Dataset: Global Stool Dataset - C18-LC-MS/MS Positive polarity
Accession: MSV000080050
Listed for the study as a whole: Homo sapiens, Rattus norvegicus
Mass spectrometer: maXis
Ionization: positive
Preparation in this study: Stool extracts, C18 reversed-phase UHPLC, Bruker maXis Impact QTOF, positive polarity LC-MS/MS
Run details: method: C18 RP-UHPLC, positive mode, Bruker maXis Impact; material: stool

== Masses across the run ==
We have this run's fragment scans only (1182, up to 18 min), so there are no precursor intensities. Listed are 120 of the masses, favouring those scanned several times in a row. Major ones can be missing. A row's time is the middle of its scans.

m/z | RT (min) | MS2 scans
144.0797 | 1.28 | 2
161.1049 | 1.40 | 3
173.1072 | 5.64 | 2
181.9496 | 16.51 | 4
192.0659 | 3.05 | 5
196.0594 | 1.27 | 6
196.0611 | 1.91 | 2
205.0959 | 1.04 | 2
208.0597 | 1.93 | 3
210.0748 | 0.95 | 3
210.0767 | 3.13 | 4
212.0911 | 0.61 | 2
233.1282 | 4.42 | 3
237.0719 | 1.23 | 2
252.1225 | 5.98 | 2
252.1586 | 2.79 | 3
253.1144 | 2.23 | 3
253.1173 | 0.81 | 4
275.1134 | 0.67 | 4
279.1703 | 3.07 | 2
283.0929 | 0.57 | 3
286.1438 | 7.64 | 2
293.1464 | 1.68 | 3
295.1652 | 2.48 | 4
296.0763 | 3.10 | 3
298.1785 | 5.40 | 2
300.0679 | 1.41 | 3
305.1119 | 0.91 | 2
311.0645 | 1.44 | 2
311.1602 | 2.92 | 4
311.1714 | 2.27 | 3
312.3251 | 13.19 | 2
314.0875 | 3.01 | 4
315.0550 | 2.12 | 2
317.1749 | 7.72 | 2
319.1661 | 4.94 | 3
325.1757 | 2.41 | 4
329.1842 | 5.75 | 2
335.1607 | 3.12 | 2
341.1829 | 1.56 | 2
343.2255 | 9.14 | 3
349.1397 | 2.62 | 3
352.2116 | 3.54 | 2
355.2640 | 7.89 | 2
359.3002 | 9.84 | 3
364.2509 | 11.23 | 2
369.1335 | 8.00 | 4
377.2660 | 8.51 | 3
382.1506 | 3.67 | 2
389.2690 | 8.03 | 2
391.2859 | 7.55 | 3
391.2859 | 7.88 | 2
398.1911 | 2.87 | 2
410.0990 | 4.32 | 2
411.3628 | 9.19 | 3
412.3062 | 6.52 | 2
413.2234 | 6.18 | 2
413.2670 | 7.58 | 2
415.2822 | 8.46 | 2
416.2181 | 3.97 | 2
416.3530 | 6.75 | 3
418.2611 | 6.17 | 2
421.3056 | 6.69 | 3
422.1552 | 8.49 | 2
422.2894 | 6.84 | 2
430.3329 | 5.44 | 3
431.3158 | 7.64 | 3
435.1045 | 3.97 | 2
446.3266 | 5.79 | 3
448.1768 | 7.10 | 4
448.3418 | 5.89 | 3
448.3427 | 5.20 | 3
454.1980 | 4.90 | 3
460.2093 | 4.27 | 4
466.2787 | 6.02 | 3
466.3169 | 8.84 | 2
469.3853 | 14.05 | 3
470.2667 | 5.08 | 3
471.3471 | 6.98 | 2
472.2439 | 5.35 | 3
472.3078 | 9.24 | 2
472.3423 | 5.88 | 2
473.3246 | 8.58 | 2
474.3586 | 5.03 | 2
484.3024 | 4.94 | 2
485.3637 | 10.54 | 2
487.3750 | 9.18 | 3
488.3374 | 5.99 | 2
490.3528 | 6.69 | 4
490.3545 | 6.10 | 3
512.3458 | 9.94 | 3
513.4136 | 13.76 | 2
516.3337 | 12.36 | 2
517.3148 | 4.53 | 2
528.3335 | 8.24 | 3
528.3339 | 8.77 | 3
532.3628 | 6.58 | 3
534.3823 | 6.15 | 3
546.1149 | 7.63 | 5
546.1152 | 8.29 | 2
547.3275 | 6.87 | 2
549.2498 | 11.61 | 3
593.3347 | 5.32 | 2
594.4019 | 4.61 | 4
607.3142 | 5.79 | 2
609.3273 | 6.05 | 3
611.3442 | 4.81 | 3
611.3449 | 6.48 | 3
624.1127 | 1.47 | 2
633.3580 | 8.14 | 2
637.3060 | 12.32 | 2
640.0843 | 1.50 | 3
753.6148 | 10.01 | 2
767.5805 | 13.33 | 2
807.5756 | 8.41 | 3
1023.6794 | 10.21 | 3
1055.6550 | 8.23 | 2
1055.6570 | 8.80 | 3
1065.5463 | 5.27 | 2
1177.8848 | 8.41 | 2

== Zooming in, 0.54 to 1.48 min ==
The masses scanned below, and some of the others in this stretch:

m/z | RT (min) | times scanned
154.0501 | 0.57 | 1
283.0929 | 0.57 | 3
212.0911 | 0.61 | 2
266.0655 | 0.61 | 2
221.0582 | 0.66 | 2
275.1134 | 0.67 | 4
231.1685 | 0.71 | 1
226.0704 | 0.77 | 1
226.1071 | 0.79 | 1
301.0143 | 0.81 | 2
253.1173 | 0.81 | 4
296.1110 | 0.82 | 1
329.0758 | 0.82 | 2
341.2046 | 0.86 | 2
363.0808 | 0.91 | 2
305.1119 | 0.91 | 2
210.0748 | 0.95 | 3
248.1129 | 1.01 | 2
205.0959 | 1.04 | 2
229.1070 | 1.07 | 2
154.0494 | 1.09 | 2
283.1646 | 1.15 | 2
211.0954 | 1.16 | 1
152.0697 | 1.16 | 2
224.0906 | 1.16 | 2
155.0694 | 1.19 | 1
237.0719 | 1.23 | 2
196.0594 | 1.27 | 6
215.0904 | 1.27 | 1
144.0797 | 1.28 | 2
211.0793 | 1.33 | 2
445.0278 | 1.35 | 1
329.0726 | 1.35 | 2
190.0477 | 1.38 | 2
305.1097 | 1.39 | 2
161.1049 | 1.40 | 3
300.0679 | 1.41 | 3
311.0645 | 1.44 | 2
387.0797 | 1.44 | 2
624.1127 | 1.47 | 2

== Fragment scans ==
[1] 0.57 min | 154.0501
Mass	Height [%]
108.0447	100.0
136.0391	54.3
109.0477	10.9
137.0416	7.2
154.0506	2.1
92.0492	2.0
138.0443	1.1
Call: Ion formula C7H8NO3+; adduct and structure open.
Peak assignments:
154.0506 precursor
136.0391 C7H6NO2+
108.0447 C6H6NO+

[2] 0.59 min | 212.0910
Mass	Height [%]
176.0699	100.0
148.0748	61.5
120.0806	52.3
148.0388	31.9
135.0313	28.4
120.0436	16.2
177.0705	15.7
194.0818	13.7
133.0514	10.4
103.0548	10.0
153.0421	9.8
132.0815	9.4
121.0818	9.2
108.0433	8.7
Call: Likely formula C10H13NO4 ([M+H]+, ion C10H14NO4+).
Structure candidates for C10H13NO4 [M+H]+, most likely first:
CC(O)CNc1cc(C(=O)O)ccc1O 0.17
CC(O)CNc1c(O)cccc1C(=O)O 0.10
CC(O)CNc1ccc(O)c(C(=O)O)c1 (in silico) 0.07
something else 0.66
Peak assignments:
194.0818 C10H12NO3+
176.0699 C10H10NO2+
148.0748 C9H10NO+
148.0388 C8H6NO2+
132.0815 C9H10N+
120.0806 C8H10N+
120.0436 C7H6NO+
108.0433 C6H6NO+
103.0548 C8H7+

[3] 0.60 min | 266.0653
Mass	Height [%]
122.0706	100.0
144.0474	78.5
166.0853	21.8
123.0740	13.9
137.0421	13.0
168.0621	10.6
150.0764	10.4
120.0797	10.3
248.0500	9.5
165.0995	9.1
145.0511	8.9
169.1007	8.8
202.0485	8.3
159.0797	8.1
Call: Ion formula probably C12H12NO6+. This ion alone may not settle the call. Some main peaks are unassigned, so the spectrum may be mixed.

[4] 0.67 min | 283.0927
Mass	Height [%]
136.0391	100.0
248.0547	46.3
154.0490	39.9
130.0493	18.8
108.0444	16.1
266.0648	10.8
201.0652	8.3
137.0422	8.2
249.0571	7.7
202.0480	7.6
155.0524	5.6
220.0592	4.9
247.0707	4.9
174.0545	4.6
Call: [M+H]+ of C12H14N2O6; best candidate, uncertain: NC(CCC(=O)Nc1ccc(O)c(C(=O)O)c1)C(=O)O.
Structure candidates for C12H14N2O6 [M+H]+, most likely first:
NC(CCC(=O)Nc1ccc(O)c(C(=O)O)c1)C(=O)O 0.54
Nc1ccc(O)c(C(=O)O)c1C(=O)CCC(N)C(=O)O 0.04
something else 0.42
Peak assignments:
266.0648 C12H12NO6+
248.0547 C12H10NO5+
247.0707 C12H11N2O4+
220.0592 C11H10NO4+
202.0480 C11H8NO3+
201.0652 C11H9N2O2+
174.0545 C10H8NO2+
154.0490 C7H8NO3+
136.0391 C7H6NO2+
130.0493 C5H8NO3+
108.0444 C6H6NO+

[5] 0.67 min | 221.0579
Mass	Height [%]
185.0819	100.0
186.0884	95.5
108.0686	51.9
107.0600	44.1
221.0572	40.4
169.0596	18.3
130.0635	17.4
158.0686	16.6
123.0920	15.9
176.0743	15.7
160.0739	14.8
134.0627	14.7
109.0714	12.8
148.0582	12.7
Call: Ion formula probably C10H10ClN4+.
Structure candidates for C10H9ClN4 [M+H]+, most likely first:
Cc1cc2cc3n(c2nn1)N=C(Cl)CC3 0.13
something else 0.87
Peak assignments:
221.0572 precursor
185.0819 C10H9N4+
107.0600 C6H7N2+

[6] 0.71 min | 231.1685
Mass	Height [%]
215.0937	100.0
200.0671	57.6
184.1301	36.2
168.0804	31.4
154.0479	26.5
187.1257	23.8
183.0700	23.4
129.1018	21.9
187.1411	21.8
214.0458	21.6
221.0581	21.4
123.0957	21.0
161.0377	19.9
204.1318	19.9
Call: Ion formula probably C11H23N2O3+. This scan alone may not settle the call. Some main peaks are unassigned, so the spectrum may be mixed.

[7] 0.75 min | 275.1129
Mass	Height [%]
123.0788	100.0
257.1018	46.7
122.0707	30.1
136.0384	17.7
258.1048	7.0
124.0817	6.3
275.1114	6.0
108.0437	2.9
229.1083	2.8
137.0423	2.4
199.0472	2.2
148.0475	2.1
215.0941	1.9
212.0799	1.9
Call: Likely formula C13H14N4O3 ([M+H]+, ion C13H15N4O3+).
Peak assignments:
275.1114 precursor
257.1018 C13H13N4O2+
136.0384 C7H6NO2+
122.0707 C6H8N3+

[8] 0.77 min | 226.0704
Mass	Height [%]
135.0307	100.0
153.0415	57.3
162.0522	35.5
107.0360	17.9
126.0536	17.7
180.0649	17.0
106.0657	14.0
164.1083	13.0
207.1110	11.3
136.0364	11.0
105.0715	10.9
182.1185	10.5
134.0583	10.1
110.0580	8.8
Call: Likely formula C10H11NO5 ([M+H]+, ion C10H12NO5+).
Peak assignments:
180.0649 C9H10NO3+
126.0536 C6H8NO2+
106.0657 C7H8N+

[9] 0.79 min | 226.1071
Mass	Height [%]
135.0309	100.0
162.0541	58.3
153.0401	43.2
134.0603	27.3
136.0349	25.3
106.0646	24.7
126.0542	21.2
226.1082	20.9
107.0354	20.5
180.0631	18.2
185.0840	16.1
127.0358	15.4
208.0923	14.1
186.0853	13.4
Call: Likely formula C11H15NO4 ([M+H]+, ion C11H16NO4+). This scan alone may not settle the call.
Peak assignments:
226.1082 precursor
162.0541 C9H8NO2+
134.0603 C8H8NO+
126.0542 C6H8NO2+
106.0646 C7H8N+

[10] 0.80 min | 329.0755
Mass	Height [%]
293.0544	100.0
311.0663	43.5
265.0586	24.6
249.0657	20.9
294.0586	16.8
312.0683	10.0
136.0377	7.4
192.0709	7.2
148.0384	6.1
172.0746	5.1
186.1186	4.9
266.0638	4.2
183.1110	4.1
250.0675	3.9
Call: Likely formula C16H12N2O6 ([M+H]+, ion C16H13N2O6+).
Structure candidates for C16H12N2O6 [M+H]+, most likely first:
Actinocin, Cc1c2oc3c(C)ccc(C(=O)O)c3nc-2c(C(=O)O)c(N)c1=O 0.11
something else 0.89
Peak assignments:
311.0663 C16H11N2O5+
293.0544 C16H9N2O4+
265.0586 C15H9N2O3+
249.0657 C15H9N2O2+
172.0746 C11H10NO+
148.0384 C8H6NO2+
136.0377 C7H6NO2+

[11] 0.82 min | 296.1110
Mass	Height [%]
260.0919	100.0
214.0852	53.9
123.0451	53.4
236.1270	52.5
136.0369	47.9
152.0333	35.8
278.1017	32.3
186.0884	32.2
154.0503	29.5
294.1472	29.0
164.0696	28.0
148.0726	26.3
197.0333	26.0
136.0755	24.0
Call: Neutral losses: H2O to 278.1017, C5H8O4 to 164.0696. Tentative formulas, best first: C14H18NO6+ 0.68. The first would be C14H17NO6 as [M+H]+. Under C14H18NO6+: assigned ions: 278.1017 C14H16NO5+, 260.0919 C14H14NO4+, 214.0852 C13H12NO2+, 164.0696 C9H10NO2+, 154.0503 C7H8NO3+, 152.0333 C7H6NO3+, 136.0755 C8H10NO+, 123.0451 C7H7O2+. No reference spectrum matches.

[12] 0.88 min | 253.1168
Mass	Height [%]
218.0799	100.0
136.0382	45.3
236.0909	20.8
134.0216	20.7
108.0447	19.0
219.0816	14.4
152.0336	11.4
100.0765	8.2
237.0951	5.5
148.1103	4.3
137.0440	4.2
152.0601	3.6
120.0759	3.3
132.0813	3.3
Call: Likely formula C12H16N2O4 ([M+H]+, ion C12H17N2O4+).
Structure candidates for C12H16N2O4 [M+H]+, most likely first:
5-(5-aminopentanoylamino)-2-hydroxybenzoic acid, NCCCCC(=O)Nc1ccc(O)c(C(=O)O)c1 0.50
5-(4-aminopentanoylamino)-2-hydroxybenzoic acid, CC(N)CCC(=O)Nc1ccc(O)c(C(=O)O)c1 0.04
something else 0.46
Peak assignments:
236.0909 C12H14NO4+
218.0799 C12H12NO3+
152.0336 C7H6NO3+
136.0382 C7H6NO2+
108.0447 C6H6NO+
100.0765 C5H10NO+

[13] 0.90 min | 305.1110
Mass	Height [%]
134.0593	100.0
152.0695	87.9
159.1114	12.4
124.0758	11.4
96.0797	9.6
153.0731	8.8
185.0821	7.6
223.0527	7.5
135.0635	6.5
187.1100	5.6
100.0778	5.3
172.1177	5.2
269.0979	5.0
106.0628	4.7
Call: Likely formula C15H16N2O5 ([M+H]+, ion C15H17N2O5+). Class: Pyridines and derivatives.
Peak assignments:
187.1100 C13H15O+
152.0695 C8H10NO2+
134.0593 C8H8NO+
124.0758 C7H10NO+
96.0797 C6H10N+

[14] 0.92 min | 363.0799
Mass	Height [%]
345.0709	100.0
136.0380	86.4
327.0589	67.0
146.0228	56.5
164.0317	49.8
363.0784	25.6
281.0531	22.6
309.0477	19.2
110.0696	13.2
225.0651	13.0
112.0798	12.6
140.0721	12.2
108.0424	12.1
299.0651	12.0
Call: Neutral losses: 2 H2O to 327.0589, 3 H2O to 309.0477, CH2O2 + H2O to 299.0651. Tentative formulas, best first: C14H16N2NaO8+ 0.66. The first would be C14H16N2O8 as [M+Na]+. Under C14H16N2NaO8+: fragments: 345.0709 C14H14N2NaO7+, 299.0651 C13H12N2NaO5+, 225.0651 C13H9N2O2+, 164.0317 C6H7NNaO3+, 136.0380 C7H6NO2+, 108.0424 C4H7NNaO+. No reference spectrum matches.

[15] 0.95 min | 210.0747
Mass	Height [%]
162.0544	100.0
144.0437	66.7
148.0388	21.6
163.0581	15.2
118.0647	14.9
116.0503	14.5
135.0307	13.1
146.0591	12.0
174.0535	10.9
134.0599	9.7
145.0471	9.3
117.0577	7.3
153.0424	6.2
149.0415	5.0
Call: Likely formula C10H11NO4 ([M+H]+, ion C10H12NO4+).
Peak assignments:
174.0535 C10H8NO2+
162.0544 C9H8NO2+
148.0388 C8H6NO2+
146.0591 C9H8NO+
144.0437 C9H6NO+
134.0599 C8H8NO+
118.0647 C8H8N+
116.0503 C8H6N+

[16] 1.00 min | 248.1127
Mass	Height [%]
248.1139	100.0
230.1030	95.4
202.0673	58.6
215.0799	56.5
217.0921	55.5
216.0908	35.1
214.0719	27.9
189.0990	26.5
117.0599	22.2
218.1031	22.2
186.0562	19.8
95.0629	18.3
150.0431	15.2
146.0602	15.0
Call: Ion formula probably C11H14N5O2+. This scan alone may not settle the call.

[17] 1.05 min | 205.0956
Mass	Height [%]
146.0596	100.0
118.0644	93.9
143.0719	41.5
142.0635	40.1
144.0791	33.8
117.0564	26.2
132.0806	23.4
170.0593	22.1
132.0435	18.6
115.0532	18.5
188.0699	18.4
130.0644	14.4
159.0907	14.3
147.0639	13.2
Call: Formula C11H12N2O2, ion [M+H]+. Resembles Tryptophan (NC(Cc1c[nH]c2ccccc12)C(=O)O) but not peak for peak; possibly an isomer.
Peak assignments:
188.0699 C11H10NO2+
170.0593 C11H8NO+
159.0907 C10H11N2+
146.0596 C9H8NO+
144.0791 C10H10N+
142.0635 C10H8N+
132.0806 C9H10N+
130.0644 C9H8N+
118.0644 C8H8N+
115.0532 C9H7+

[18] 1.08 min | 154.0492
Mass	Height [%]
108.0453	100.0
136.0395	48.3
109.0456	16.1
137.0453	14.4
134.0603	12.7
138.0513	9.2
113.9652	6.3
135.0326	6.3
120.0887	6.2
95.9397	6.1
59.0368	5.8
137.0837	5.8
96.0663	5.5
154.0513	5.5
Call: Likely formula C7H7NO3 ([M+H]+, ion C7H8NO3+). This scan alone may not settle the call.
Peak assignments:
154.0513 precursor
136.0395 C7H6NO2+
108.0453 C6H6NO+

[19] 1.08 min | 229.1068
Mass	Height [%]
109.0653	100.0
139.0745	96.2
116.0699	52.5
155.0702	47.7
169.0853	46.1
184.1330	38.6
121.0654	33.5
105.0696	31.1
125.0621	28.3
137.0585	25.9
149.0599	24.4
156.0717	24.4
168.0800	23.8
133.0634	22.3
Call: Neutral losses: C2H4O2 to 169.0853. By mass alone: 121.0654 C8H9O+, 109.0653 C7H9O+, 105.0696 C8H9+. No confident formula. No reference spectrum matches.

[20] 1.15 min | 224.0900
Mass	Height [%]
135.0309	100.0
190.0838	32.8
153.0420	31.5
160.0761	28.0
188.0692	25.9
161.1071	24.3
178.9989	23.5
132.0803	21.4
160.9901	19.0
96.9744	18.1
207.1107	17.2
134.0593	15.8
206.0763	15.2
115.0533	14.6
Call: Likely formula C11H13NO4 ([M+H]+, ion C11H14NO4+). This scan alone may not settle the call.
Peak assignments:
188.0692 C11H10NO2+
160.0761 C10H10NO+
134.0593 C8H8NO+
132.0803 C9H10N+
115.0533 C9H7+

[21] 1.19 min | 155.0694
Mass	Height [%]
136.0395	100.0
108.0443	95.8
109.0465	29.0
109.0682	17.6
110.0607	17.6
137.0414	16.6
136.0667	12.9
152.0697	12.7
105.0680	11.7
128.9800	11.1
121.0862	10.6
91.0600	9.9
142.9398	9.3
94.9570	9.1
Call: By mass alone: 110.0607 C6H8NO+. No confident formula. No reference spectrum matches.

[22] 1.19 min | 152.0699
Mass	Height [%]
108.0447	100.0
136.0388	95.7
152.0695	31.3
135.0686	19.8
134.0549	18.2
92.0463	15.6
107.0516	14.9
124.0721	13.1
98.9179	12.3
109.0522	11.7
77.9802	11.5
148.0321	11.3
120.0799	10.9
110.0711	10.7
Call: Ion formula C8H10NO2+; adduct and structure open.
Peak assignments:
152.0695 precursor
136.0388 C7H6NO2+
108.0447 C6H6NO+

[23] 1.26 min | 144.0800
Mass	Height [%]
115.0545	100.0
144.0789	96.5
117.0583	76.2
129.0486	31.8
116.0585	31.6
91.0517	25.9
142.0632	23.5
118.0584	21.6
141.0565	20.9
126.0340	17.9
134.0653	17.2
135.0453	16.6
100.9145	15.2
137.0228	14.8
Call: By mass alone: 115.0545 C9H7+. No confident formula. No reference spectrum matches.

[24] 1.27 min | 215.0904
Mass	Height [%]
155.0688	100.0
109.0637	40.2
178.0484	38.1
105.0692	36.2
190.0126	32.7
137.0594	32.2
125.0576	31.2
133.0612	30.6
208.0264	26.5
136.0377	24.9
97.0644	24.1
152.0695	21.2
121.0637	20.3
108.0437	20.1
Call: Ion formula probably C10H15O5+. Some main peaks are unassigned, so the spectrum may be mixed.

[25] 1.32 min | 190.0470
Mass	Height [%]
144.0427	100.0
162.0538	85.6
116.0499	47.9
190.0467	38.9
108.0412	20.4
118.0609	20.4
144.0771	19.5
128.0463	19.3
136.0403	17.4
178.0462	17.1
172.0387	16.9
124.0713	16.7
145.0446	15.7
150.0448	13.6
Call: Likely formula C8H9NO3 ([M+Na]+, ion C8H9NNaO3+).

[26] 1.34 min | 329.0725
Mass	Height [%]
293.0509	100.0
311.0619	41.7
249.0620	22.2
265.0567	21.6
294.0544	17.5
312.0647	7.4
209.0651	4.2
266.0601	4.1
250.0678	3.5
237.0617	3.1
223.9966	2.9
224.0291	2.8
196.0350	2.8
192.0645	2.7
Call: Neutral losses: H2O to 311.0619, 2 H2O to 293.0509, CH2O2 + H2O to 265.0567. Tentative formulas, best first: C11H13N4O8+ 0.72. The first would be C11H12N4O8 as [M+H]+. Under C11H13N4O8+: fragments: 311.0619 C11H11N4O7+, 293.0509 C11H9N4O6+, 265.0567 C10H9N4O5+. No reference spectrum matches.

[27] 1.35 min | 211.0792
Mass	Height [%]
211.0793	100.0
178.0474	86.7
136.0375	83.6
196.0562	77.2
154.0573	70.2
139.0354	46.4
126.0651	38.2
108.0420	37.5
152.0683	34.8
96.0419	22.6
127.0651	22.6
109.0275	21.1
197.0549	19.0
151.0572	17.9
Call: Neutral losses: C2H4O2 to 151.0572. No confident formula. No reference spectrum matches.

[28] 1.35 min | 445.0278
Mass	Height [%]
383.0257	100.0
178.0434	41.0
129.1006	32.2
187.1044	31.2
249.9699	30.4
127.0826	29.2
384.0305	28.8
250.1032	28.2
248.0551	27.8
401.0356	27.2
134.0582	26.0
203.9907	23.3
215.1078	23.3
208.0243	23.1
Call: Neutral losses: CO2 to 401.0356. No confident formula. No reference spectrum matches.

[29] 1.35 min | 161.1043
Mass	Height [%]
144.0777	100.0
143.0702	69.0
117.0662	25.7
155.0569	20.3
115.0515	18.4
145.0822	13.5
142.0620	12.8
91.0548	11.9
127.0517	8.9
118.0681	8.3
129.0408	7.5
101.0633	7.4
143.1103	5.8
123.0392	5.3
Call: Neutral losses: NH3 to 144.0777. No confident formula. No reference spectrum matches.

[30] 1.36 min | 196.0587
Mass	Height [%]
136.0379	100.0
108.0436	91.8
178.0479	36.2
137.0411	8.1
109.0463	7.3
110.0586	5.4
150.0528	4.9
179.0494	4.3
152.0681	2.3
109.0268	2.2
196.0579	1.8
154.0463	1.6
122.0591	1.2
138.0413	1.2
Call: [M+H]+ of C9H9NO4, probably N-Acetyl Mesalazine, CC(=O)Nc1ccc(O)c(C(=O)O)c1.
Structure candidates for C9H9NO4 [M+H]+, most likely first:
N-Acetyl Mesalazine, CC(=O)Nc1ccc(O)c(C(=O)O)c1 0.86
something else 0.14
Peak assignments:
196.0579 precursor
136.0379 C7H6NO2+
110.0586 C6H8NO+
108.0436 C6H6NO+

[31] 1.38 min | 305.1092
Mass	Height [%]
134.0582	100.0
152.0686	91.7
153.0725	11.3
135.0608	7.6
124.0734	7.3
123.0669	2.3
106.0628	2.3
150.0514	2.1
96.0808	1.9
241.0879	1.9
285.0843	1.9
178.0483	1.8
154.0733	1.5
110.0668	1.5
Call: Tentative formulas, best first: C10H17N4O7+ 0.10. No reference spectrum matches.

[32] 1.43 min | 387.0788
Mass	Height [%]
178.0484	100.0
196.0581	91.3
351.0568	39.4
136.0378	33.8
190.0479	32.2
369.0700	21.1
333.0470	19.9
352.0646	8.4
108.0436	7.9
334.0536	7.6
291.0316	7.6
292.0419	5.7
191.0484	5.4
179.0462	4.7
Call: Neutral losses: 2 H2O to 351.0568, 3 H2O to 333.0470. Tentative formulas, best first: C16H16N2NaO8+ 0.73. The first would be C16H16N2O8 as [M+Na]+. Under C16H16N2NaO8+: assigned product ions: 369.0700 C16H14N2NaO7+, 292.0419 C11H11NNaO7+, 196.0581 C7H11NNaO4+, 179.0462 C11H8NaO+, 108.0436 C6H6NO+. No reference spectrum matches.

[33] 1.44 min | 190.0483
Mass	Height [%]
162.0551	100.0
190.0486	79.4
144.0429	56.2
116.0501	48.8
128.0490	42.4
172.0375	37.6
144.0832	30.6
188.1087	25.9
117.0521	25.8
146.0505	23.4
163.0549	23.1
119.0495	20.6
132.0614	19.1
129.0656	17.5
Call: Ion formula probably C10H8NO3+.

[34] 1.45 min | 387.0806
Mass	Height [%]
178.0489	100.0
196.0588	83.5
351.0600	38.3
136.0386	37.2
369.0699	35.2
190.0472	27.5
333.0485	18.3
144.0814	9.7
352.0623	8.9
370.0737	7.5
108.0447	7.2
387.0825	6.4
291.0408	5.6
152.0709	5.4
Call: Ion formula probably C18H15N2O8+. This scan alone may not settle the call.
Peak assignments:
387.0825 precursor
369.0699 C18H13N2O7+
351.0600 C18H11N2O6+
196.0588 C9H10NO4+
178.0489 C9H8NO3+
152.0709 C8H10NO2+
144.0814 C10H10N+
136.0386 C7H6NO2+
108.0447 C6H6NO+

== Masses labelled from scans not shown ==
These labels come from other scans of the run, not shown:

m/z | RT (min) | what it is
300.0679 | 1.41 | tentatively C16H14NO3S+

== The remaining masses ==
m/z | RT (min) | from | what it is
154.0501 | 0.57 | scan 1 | C7H8NO3+
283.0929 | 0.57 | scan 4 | tentatively NC(CCC(=O)Nc1ccc(O)c(C(=O)O)c1)C(=O)O, C12H14N2O6 [M+H]+
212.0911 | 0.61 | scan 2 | probably C10H13NO4 [M+H]+
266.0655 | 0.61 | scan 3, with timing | probably [M+H-NH3]+ of the molecule that gives 283.0929 (tentatively NC(CCC(=O)Nc1ccc(O)c(C(=O)O)c1)C(=O)O)
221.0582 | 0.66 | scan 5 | tentatively C10H10ClN4+
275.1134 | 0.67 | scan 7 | probably C13H14N4O3 [M+H]+
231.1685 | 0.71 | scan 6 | tentatively C11H23N2O3+ (the spectrum may be mixed)
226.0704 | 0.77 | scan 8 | probably C10H11NO5 [M+H]+
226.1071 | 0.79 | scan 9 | probably C11H15NO4 [M+H]+
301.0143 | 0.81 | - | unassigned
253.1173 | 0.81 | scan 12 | probably C12H16N2O4 [M+H]+
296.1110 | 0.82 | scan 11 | unassigned
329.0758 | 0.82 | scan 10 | probably C16H12N2O6 [M+H]+
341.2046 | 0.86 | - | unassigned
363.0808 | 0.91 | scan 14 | unassigned
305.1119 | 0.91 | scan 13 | probably C15H16N2O5 [M+H]+
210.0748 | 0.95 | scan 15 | probably C10H11NO4 [M+H]+
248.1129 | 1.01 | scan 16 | tentatively C11H14N5O2+
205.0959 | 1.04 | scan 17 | tentatively Tryptophan or an isomer, C11H12N2O2 [M+H]+
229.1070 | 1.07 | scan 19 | unassigned
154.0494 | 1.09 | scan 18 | probably C7H7NO3 [M+H]+
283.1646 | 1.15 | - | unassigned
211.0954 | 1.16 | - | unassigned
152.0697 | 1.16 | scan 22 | C8H10NO2+
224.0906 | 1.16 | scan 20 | probably C11H13NO4 [M+H]+
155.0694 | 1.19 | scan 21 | unassigned
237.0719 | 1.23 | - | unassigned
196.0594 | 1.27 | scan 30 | likely N-Acetyl Mesalazine, C9H9NO4 [M+H]+
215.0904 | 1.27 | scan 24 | tentatively C10H15O5+ (the spectrum may be mixed)
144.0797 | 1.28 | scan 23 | unassigned
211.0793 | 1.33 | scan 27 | unassigned
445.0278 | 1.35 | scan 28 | unassigned
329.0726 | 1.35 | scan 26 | unassigned
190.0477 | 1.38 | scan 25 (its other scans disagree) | probably C8H9NO3 [M+Na]+
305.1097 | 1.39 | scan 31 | unassigned
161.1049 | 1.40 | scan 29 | unassigned
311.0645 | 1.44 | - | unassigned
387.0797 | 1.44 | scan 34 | tentatively C18H15N2O8+
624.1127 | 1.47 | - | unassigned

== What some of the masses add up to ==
- At 0.57 min, 2 masses probably come from one molecule, tentatively NC(CCC(=O)Nc1ccc(O)c(C(=O)O)c1)C(=O)O (C12H14N2O6): 283.0929 [M+H]+ and 266.0655 [M+H-NH3]+.